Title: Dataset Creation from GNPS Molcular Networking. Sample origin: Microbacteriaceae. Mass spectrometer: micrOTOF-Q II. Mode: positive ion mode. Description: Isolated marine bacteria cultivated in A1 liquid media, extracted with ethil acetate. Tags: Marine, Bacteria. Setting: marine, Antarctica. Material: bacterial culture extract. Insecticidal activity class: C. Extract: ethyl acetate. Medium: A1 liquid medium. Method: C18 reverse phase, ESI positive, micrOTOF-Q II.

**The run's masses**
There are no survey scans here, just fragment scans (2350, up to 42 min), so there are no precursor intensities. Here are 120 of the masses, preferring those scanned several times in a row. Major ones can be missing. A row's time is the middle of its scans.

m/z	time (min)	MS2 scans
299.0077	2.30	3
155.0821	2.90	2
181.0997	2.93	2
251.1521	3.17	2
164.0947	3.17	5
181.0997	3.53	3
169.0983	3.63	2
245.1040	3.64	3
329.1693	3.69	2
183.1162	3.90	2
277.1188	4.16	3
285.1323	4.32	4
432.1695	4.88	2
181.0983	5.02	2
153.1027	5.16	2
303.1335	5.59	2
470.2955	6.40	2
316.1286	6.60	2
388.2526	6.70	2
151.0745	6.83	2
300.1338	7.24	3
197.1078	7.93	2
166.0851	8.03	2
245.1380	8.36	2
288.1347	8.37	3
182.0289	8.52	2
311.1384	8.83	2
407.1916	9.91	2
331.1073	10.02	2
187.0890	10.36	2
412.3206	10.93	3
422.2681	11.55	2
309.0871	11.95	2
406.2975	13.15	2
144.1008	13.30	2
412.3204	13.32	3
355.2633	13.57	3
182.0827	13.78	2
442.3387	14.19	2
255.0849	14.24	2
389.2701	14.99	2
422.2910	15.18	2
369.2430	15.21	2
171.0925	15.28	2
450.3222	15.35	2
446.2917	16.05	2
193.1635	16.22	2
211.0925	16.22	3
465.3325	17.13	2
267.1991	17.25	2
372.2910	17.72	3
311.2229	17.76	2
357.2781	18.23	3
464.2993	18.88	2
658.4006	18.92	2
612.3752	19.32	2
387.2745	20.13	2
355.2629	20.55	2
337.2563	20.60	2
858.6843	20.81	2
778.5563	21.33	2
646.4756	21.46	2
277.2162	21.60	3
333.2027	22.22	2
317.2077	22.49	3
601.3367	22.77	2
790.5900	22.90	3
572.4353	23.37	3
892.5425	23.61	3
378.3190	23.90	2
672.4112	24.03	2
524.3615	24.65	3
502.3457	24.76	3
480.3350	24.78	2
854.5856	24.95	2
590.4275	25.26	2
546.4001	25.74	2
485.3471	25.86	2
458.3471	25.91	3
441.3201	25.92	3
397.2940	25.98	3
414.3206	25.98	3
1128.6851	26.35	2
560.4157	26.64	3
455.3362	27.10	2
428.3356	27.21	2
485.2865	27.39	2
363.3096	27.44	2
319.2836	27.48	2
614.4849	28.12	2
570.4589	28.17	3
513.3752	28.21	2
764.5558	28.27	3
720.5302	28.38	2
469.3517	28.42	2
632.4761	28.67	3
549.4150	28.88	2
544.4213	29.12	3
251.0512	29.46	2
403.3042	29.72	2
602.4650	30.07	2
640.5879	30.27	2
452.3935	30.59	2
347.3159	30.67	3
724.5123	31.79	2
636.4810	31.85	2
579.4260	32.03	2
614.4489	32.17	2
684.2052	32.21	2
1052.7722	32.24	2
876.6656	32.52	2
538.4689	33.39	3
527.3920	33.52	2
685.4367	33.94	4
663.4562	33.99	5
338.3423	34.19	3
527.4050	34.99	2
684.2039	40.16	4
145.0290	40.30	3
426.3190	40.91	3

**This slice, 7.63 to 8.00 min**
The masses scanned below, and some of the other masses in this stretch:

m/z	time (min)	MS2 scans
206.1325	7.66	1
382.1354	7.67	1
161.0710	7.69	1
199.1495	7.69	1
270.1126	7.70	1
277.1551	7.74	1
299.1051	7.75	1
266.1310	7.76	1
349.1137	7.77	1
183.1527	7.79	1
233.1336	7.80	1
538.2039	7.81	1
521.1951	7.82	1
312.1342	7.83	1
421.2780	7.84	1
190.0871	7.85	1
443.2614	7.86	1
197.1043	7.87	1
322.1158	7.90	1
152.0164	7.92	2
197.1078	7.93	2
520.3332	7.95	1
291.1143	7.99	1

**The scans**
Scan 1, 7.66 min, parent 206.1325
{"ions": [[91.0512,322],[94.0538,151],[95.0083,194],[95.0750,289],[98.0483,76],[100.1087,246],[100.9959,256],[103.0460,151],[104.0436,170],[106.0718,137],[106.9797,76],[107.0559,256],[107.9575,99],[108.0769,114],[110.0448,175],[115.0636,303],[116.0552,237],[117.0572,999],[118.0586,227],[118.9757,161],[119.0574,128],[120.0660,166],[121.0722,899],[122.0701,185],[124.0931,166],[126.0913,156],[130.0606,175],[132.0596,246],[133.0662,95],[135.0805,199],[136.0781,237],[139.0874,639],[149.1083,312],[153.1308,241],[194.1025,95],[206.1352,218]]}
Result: No annotation.

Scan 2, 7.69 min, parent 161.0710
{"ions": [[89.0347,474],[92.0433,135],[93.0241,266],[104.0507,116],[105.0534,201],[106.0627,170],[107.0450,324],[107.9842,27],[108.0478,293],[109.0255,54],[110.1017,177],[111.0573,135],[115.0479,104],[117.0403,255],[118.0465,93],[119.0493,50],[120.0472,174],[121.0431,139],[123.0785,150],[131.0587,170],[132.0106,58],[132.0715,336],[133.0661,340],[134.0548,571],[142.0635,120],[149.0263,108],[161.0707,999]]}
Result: Losses from the precursor: CH2O to 131.0587. Tentative composition C9H9N2O+. Some main peaks are unassigned, so the spectrum may be mixed.

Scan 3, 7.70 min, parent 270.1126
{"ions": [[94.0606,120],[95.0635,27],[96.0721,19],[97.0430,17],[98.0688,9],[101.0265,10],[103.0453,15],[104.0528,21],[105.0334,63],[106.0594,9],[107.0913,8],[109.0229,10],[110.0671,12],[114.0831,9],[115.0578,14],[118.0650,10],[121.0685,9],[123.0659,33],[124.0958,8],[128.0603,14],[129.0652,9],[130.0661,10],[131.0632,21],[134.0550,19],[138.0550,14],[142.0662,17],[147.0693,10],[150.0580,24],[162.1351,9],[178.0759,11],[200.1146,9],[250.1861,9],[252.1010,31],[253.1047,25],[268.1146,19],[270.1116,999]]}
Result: Losses from the precursor: H2O to 252.1010. Tentative composition C16H16NO3+. Another ion of the same compound would help confirm this.

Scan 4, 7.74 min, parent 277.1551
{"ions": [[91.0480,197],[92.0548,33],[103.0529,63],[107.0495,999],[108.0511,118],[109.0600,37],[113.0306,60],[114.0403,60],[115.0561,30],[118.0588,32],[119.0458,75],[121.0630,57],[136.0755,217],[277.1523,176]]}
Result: Likely formula C15H20N2O3 ([M+H]+, ion C15H21N2O3+). This scan alone may not settle the call. Estimated probability 0.77.

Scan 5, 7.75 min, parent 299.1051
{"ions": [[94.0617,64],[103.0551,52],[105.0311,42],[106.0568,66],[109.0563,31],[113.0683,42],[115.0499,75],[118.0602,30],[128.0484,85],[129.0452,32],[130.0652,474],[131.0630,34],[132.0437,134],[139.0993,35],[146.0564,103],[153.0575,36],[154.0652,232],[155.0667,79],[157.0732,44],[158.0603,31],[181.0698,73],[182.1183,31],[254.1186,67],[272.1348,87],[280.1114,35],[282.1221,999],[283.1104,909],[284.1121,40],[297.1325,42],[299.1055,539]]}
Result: Small ions: 154.0652 C11H8N+, 130.0652 C9H8N+, 128.0484 C9H6N+, 115.0499 C4H7N2O2+. Often a marker: 130.0652 (indole methylene); isomers are possible.

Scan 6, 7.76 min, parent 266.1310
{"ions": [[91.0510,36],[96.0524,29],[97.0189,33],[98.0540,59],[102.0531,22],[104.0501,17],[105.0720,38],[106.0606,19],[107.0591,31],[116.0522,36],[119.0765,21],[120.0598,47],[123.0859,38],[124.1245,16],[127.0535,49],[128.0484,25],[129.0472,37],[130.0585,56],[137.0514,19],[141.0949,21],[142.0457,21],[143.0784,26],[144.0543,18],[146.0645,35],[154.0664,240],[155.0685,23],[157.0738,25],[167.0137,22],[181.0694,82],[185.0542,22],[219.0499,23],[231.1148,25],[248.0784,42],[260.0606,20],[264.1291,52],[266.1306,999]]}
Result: Small ions: 107.0591 C6H7N2+.

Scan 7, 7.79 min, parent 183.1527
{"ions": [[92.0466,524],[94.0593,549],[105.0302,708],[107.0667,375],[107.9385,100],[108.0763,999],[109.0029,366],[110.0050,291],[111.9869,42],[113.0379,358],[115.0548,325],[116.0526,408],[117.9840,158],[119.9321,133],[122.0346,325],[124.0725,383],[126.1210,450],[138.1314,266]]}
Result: Losses from the precursor: CH3NO to 138.1314.

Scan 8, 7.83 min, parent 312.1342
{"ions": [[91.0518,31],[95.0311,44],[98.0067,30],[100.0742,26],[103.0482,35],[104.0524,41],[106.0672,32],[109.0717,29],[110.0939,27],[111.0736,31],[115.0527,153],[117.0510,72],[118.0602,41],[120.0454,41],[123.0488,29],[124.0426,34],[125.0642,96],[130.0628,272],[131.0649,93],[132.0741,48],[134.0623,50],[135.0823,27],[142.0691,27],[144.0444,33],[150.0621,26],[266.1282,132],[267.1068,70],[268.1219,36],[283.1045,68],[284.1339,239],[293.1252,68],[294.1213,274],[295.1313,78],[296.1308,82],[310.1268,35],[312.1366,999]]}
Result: Losses from the precursor: H2O to 294.1213, CH2O2 to 266.1282.

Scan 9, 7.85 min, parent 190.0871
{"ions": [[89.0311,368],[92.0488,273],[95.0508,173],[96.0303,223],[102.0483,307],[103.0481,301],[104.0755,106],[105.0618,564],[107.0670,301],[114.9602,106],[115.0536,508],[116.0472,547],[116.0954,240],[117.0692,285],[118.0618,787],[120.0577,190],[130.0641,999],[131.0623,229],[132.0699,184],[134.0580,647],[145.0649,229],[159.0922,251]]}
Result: Losses from the precursor: CH3NO to 145.0649, C2H4O2 to 130.0641, C2H5NO2 to 115.0536. Small ions: 130.0641 C9H8N+, 117.0692 C9H9+, 115.0536 C9H7+, 92.0488 C6H6N+. Often a marker: 130.0641 (indole methylene); isomers are possible.

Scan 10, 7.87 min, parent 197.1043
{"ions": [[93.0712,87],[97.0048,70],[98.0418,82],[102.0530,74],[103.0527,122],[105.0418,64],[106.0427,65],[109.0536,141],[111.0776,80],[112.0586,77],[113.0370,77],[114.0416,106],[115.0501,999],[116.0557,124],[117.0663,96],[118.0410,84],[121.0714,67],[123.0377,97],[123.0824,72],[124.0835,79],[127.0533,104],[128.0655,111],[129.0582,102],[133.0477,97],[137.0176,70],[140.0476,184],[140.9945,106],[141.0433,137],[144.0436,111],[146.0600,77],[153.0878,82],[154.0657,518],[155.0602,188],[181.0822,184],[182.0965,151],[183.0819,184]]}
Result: Small ions: 141.0433 C9H5N2+.

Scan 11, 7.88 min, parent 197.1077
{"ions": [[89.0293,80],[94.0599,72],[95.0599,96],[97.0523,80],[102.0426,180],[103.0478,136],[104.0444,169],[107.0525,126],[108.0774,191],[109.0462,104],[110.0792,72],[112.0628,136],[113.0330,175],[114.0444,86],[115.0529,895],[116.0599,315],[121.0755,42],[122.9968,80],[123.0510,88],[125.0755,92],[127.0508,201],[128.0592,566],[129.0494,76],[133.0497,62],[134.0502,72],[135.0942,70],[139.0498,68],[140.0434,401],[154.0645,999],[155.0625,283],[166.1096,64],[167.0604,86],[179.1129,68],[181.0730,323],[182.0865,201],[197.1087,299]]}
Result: Likely formula C13H12N2 ([M+H]+, ion C13H13N2+). Some main peaks are unassigned, so the spectrum may be mixed.

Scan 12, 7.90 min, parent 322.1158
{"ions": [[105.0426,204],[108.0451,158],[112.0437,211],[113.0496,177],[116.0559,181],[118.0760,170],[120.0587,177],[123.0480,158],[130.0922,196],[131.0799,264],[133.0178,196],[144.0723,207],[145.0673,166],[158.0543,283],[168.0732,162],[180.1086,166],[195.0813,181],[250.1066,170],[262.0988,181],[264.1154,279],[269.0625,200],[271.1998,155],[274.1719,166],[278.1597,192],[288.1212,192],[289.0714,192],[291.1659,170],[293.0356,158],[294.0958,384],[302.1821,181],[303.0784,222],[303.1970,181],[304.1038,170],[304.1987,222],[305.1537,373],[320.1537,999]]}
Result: Losses from the precursor: H2O to 304.1038.

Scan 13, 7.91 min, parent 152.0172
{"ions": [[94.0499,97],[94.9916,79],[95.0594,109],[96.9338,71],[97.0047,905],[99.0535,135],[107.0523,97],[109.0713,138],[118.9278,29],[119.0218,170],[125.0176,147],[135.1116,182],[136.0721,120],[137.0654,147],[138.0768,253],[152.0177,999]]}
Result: Unknown.

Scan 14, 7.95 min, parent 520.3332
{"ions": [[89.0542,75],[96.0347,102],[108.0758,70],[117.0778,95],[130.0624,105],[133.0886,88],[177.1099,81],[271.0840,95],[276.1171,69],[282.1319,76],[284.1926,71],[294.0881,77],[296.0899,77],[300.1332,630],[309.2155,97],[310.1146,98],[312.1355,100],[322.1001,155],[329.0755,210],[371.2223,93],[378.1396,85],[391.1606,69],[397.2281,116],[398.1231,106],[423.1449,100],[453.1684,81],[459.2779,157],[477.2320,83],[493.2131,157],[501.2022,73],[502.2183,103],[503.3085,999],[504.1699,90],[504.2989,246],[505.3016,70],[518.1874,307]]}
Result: Tentative composition C22H50NO12+. The call may need more than this one scan.

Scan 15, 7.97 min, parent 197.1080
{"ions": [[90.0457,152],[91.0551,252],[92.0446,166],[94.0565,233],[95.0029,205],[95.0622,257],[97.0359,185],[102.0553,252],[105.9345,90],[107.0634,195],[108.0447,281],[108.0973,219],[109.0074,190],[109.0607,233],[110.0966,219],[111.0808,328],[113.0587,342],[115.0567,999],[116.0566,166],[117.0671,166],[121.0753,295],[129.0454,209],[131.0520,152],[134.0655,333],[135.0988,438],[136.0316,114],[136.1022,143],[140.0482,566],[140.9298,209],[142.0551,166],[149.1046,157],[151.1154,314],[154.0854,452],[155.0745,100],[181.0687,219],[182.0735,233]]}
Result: Losses from the precursor: C5H8 to 129.0454. The ion is C13H13N2+. This scan alone may not settle the call. Some main peaks are unassigned, so the spectrum may be mixed.

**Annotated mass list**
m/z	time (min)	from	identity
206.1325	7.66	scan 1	not assigned
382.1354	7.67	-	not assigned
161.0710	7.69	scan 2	tentatively C9H9N2O+ (the spectrum may be mixed)
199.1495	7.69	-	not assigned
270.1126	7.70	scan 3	tentatively C16H16NO3+
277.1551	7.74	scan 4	probably C15H20N2O3 [M+H]+
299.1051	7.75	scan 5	not assigned
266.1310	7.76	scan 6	not assigned
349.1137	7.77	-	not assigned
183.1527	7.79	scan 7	not assigned
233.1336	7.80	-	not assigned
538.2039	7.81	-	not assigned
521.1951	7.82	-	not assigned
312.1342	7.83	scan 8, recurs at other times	not assigned (perhaps background, or a peak's tail)
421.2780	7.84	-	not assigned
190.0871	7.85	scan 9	not assigned
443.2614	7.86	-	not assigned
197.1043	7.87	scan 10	not assigned
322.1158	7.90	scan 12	not assigned
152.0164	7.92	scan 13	not assigned
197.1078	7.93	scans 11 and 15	probably C13H12N2 [M+H]+ (the spectrum may be mixed)
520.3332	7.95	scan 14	tentatively C22H50NO12+
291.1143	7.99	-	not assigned